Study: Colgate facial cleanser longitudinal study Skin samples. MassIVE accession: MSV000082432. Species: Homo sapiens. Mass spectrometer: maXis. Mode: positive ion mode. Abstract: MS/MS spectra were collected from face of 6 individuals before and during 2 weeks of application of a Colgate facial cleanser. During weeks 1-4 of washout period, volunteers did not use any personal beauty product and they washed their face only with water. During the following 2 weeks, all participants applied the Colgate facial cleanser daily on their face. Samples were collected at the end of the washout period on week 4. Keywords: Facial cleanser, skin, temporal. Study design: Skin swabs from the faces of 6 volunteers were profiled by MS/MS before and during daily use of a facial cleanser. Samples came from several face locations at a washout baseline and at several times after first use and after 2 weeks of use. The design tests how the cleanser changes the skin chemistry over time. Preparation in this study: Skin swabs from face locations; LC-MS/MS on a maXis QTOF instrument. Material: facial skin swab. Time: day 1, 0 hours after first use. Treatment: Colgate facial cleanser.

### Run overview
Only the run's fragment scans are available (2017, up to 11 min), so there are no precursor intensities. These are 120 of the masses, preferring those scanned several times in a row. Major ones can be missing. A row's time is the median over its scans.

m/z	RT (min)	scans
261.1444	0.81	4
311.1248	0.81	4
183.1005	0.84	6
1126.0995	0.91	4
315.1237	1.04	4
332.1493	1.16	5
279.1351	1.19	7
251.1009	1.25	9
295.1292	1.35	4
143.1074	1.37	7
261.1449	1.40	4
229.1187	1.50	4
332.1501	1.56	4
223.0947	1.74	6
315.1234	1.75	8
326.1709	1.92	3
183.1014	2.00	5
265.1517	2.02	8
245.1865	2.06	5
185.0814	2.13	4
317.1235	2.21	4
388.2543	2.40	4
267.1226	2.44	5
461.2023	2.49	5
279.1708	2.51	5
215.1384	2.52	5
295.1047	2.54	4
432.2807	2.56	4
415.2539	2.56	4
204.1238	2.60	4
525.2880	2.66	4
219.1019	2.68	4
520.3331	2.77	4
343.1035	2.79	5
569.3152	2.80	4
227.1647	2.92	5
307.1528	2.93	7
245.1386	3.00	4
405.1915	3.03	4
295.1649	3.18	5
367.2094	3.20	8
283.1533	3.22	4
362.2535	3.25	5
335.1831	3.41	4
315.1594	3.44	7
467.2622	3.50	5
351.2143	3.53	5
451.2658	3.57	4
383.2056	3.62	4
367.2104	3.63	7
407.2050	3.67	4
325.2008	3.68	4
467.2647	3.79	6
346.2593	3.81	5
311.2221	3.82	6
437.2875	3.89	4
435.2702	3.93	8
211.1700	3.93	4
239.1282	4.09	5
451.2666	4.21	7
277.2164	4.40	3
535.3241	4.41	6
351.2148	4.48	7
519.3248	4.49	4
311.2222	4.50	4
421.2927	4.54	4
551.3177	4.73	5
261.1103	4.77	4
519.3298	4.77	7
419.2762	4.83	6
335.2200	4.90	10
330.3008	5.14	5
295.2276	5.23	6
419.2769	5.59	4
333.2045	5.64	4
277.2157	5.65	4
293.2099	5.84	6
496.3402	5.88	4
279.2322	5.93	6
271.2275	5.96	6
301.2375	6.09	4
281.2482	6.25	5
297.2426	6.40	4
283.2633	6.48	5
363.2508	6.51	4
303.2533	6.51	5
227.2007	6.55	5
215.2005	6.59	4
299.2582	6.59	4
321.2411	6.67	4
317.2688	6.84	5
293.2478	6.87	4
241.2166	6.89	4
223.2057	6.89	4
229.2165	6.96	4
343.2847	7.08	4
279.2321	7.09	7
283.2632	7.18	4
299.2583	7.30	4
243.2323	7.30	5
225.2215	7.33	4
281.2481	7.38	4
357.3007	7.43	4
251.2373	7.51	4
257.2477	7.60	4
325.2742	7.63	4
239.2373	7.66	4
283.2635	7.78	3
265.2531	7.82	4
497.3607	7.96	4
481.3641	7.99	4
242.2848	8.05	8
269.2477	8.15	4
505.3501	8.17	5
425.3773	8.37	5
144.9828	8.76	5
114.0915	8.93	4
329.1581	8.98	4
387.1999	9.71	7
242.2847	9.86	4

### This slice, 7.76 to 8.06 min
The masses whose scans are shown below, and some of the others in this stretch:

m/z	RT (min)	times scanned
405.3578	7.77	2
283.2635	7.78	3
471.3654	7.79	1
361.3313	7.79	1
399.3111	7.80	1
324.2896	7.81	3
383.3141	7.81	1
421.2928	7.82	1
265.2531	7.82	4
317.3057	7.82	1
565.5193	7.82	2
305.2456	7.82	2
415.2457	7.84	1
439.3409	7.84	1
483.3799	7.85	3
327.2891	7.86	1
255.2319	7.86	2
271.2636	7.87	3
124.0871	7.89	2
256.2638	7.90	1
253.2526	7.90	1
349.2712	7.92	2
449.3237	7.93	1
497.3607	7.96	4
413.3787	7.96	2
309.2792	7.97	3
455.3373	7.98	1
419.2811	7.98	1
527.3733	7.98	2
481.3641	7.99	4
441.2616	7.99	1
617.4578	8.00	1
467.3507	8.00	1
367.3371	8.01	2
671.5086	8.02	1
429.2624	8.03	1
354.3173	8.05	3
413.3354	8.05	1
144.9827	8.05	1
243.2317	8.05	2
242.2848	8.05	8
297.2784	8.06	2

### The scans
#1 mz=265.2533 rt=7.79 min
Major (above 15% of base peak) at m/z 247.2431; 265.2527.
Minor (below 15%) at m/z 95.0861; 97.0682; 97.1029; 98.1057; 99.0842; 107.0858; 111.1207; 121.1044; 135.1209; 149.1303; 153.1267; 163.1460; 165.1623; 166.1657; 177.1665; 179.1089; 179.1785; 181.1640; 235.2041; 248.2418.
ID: The ion is C18H33O+. This scan alone may not settle the call. Confidence 0.97.
Annotated peaks: m/z 95.0861 C7H11+ (loss of C11H22O) | m/z 107.0858 C8H11+ (loss of C10H22O) | m/z 153.1267 C10H17O+ (loss of C8H16) | m/z 165.1623 C12H21+ (loss of C6H12O) | m/z 179.1785 C13H23+ (loss of C5H10O) | m/z 235.2041 C16H27O+ (loss of C2H6) | m/z 247.2431 C18H31+ (loss of H2O) | m/z 265.2527 precursor

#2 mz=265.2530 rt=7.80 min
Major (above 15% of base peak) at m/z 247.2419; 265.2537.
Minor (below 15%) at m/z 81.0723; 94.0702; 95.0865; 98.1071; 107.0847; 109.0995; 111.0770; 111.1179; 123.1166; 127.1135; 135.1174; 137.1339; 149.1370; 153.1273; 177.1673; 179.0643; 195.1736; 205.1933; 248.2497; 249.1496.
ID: The ion is C18H33O+. Confidence 0.99.
Annotated peaks: m/z 95.0865 C7H11+ (loss of C11H22O) | m/z 107.0847 C8H11+ (loss of C10H22O) | m/z 111.1179 C8H15+ (loss of C10H18O) | m/z 123.1166 C9H15+ (loss of C9H18O) | m/z 135.1174 C10H15+ (loss of C8H18O) | m/z 153.1273 C10H17O+ (loss of C8H16) | m/z 195.1736 C13H23O+ (loss of C5H10) | m/z 205.1933 C15H25+ (loss of C3H8O) | m/z 247.2419 C18H31+ (loss of H2O) | m/z 265.2537 precursor

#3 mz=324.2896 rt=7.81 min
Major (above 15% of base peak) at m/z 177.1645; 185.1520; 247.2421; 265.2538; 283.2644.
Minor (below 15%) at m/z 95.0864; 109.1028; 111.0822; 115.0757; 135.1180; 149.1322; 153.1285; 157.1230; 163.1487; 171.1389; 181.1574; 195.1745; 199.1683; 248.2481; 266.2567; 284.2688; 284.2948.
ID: Ion formula probably C20H38NO2+. Confidence 0.64.
Annotated peaks: m/z 95.0864 C7H11+ | m/z 115.0757 C6H11O2+ | m/z 149.1322 C11H17+ (loss of C9H21NO2) | m/z 157.1230 C9H17O2+ (loss of C11H21N) | m/z 163.1487 C12H19+ (loss of C8H19NO2) | m/z 171.1389 C10H19O2+ (loss of C10H19N) | m/z 177.1645 C13H21+ (loss of C7H17NO2) | m/z 181.1574 C12H21O+ (loss of C8H17NO) | m/z 185.1520 C11H21O2+ (loss of C9H17N) | m/z 195.1745 C13H23O+ (loss of C7H15NO) | m/z 199.1683 C12H23O2+ (loss of C8H15N) | m/z 247.2421 C18H31+ (loss of C2H7NO2) | m/z 265.2538 C18H33O+ (loss of C2H5NO) | m/z 283.2644 C18H35O2+ (loss of C2H3N)

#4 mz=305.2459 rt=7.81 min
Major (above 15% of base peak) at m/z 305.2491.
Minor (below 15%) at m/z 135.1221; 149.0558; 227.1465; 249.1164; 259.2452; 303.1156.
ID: The ion is C20H33O2+. This scan alone may not settle the call.

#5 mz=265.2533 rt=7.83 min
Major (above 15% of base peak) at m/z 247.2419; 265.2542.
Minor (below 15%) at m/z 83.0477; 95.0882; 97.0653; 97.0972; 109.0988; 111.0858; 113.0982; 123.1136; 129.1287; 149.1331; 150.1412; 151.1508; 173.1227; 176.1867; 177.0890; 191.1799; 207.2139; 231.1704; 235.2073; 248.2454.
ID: Ion formula probably C18H33O+.

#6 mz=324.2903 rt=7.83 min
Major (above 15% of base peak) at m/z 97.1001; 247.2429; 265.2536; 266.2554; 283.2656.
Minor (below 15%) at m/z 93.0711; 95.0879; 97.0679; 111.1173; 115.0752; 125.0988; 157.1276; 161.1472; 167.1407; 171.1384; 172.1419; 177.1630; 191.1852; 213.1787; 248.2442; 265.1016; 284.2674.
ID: The ion is C20H38NO2+. This scan alone may not settle the call. Confidence 0.97.
Annotated peaks: m/z 93.0711 C7H9+ | m/z 97.1001 C7H13+ | m/z 111.1173 C8H15+ | m/z 115.0752 C6H11O2+ | m/z 171.1384 C10H19O2+ (loss of C10H19N) | m/z 177.1630 C13H21+ (loss of C7H17NO2) | m/z 247.2429 C18H31+ (loss of C2H7NO2) | m/z 265.2536 C18H33O+ (loss of C2H5NO)

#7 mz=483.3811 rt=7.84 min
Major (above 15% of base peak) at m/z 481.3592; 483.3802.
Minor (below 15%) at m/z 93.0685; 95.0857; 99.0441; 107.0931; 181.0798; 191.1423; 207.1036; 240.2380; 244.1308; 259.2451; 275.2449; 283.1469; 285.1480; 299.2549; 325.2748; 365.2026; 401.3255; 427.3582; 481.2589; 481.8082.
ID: Ion formula probably C30H52NaO3+. This scan alone may not settle the call.

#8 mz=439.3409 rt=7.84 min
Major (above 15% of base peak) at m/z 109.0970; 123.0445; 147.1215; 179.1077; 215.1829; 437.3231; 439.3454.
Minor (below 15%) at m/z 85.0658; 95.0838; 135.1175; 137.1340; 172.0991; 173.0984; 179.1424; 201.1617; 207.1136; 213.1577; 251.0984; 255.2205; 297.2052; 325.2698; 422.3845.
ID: Fragments with one fitting formula: 135.1175 C10H15+, 85.0658 C5H9O+. No formula scored well. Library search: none.

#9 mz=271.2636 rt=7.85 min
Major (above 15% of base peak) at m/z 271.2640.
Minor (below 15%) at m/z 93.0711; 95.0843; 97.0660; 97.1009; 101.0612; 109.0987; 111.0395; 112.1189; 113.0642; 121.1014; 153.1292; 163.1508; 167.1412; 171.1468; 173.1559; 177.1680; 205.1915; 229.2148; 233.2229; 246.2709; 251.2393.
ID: The ion is C17H35O2+. This scan alone may not settle the call.

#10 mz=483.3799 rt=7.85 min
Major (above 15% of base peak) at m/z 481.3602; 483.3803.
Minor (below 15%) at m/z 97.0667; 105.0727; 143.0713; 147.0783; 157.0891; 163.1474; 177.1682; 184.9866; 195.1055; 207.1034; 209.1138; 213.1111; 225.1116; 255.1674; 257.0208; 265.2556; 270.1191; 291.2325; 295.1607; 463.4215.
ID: Ion formula probably C30H52NaO3+.

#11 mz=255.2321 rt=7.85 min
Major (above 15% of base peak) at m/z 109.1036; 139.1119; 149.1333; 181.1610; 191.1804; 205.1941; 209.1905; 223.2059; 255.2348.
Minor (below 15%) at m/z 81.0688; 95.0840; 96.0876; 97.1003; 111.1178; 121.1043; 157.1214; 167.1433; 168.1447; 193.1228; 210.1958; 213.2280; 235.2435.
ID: Neutral losses: CH4O to 223.2059, C2H6O to 209.1905. Fragments with one fitting formula: 111.1178 C8H15+, 97.1003 C7H13+. No formula scored well. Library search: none.

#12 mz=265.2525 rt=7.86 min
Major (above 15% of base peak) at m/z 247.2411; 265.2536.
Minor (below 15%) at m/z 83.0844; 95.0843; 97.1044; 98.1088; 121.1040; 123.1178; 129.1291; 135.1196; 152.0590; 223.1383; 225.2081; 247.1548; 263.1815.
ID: The ion is C18H33O+.

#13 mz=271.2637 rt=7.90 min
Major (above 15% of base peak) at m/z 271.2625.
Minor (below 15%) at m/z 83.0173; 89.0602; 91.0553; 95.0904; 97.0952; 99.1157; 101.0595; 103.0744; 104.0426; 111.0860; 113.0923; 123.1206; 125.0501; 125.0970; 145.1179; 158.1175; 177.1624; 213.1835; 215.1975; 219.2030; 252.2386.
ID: Ion formula probably C17H35O2+.

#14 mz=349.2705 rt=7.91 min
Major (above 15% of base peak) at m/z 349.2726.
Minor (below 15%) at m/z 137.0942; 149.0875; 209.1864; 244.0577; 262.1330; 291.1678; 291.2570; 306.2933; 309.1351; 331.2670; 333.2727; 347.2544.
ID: Ion formula probably C22H37O3+. This scan alone may not settle the call.

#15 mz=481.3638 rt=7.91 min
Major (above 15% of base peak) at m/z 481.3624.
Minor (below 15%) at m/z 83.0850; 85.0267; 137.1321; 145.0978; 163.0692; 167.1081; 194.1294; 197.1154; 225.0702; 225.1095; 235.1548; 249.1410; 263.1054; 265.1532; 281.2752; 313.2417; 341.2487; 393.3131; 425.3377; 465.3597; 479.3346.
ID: Fragments with one fitting formula: 137.1321 C10H17+, 83.0850 C6H11+. No formula scored well. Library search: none.

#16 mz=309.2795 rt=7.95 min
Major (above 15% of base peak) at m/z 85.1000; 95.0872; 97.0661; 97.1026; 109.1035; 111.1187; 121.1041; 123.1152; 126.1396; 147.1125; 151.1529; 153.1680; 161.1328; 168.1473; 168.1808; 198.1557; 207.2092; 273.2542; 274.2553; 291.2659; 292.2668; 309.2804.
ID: Ion formula probably C20H37O2+. Much of the strong signal is not assigned to this ion.

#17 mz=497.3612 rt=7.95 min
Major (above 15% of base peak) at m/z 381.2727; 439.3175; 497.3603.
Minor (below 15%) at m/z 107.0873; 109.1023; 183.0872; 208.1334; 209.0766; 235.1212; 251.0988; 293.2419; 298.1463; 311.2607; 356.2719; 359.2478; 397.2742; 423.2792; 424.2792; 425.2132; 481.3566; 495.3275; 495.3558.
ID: The ion is C30H50NaO4+. This scan alone may not settle the call.

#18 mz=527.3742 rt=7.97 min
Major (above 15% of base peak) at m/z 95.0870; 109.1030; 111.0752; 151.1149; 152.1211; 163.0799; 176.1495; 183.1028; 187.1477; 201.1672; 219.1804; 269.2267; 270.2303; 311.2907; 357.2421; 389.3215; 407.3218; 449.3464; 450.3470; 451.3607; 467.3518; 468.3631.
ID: Ion formula probably C33H51O5+. Much of the strong signal is not assigned to this ion.

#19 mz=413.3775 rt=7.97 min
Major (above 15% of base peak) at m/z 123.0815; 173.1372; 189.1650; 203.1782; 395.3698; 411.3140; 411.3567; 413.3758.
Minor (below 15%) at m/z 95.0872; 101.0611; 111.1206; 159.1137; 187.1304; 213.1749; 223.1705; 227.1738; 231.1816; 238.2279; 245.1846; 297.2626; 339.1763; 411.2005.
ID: Ion formula probably C29H49O+.

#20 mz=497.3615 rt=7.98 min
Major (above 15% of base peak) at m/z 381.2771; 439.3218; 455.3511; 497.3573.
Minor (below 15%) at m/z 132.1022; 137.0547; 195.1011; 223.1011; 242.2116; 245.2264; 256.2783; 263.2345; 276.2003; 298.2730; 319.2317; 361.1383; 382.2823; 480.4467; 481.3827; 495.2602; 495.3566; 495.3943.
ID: Ion formula probably C32H49O4+.

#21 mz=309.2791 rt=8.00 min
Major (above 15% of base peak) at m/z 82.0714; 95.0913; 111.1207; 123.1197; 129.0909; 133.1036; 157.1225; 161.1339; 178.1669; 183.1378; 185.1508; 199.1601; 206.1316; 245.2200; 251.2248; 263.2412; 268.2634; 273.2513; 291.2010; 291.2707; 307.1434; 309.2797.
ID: Ion formula probably C20H37O2+. Much of the strong signal is not assigned to this ion.

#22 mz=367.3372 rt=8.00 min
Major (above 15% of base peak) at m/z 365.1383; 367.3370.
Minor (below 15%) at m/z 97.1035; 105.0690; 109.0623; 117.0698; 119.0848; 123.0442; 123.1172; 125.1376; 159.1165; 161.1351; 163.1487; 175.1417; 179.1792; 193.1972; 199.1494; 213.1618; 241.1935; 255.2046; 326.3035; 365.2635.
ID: The ion is C27H43+. This scan alone may not settle the call.

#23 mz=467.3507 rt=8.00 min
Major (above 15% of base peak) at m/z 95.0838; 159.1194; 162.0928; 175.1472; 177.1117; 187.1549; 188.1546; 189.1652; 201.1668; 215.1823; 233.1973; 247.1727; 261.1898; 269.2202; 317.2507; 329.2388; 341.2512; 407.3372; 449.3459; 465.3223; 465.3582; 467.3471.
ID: Ion formula probably C31H47O3+. This scan alone may not settle the call. Much of the strong signal is not assigned to this ion.

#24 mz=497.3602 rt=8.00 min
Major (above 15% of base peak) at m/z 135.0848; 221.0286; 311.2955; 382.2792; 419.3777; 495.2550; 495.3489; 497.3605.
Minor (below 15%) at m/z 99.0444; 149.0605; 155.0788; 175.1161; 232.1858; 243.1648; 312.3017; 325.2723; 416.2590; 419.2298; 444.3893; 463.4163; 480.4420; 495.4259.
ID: Ion formula probably C30H50NaO4+. This scan alone may not settle the call.

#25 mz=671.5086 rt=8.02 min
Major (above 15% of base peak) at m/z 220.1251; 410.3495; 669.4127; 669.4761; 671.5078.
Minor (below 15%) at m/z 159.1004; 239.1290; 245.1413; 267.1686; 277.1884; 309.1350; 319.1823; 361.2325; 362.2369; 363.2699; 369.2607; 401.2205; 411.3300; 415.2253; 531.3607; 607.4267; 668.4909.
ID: Ion formula probably C36H72NaO9+. This ion alone may not settle the call.

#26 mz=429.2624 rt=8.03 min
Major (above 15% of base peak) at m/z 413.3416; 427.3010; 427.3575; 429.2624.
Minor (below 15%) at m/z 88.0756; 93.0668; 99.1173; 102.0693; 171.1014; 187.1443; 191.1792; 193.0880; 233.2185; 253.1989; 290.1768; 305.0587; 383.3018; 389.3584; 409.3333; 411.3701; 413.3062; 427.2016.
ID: Fragments with one fitting formula: 99.1173 C7H15+, 88.0756 C4H10NO+. No formula scored well. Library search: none.

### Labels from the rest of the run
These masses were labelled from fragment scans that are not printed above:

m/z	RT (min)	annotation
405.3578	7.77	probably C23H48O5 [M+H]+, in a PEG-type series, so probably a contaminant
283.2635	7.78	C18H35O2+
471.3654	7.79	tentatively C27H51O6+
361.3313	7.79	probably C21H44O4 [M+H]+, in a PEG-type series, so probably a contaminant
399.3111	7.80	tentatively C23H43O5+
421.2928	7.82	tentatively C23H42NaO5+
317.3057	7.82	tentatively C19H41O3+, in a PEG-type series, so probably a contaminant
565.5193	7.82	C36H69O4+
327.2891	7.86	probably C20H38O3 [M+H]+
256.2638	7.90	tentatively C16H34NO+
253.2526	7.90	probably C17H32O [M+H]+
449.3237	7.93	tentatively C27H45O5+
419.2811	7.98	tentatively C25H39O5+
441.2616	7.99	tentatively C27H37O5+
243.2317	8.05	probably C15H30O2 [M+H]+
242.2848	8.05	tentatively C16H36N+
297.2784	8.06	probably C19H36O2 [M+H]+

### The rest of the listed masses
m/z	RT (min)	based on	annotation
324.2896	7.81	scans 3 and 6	tentatively C20H38NO2+
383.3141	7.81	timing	probably [M+Na]+ of the molecule that gives 361.3313 (C21H44O4), in a PEG-type series, so probably a contaminant
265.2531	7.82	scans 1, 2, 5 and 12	probably C18H33O+
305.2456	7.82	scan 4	probably C20H33O2+
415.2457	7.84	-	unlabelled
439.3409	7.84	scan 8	unlabelled
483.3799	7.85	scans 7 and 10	tentatively C30H52NaO3+
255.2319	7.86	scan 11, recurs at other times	unlabelled (perhaps background, or a peak's tail)
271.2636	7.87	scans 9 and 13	probably C17H35O2+
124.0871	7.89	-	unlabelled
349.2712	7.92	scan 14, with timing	tentatively C22H37O3+, though it may just be [M+Na]+ of the molecule that gives 327.2891 (C20H38O3)
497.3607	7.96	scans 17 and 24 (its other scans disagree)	probably C30H50NaO4+
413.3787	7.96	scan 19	tentatively C29H49O+
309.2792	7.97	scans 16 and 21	tentatively C20H37O2+ (the spectrum may be mixed)
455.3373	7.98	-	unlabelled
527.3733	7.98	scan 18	tentatively C33H51O5+ (the spectrum may be mixed)
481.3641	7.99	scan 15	unlabelled
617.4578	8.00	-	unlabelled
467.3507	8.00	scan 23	tentatively C31H47O3+ (the spectrum may be mixed)
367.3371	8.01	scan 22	probably C27H43+
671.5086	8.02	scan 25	tentatively C36H72NaO9+
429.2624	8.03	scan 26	unlabelled
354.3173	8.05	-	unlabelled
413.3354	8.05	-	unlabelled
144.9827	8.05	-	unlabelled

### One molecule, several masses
- At 7.79 min, 2 masses probably come from one molecule, C21H44O4, in a PEG-type series, so probably a contaminant: 361.3313 [M+H]+ and 383.3141 [M+Na]+.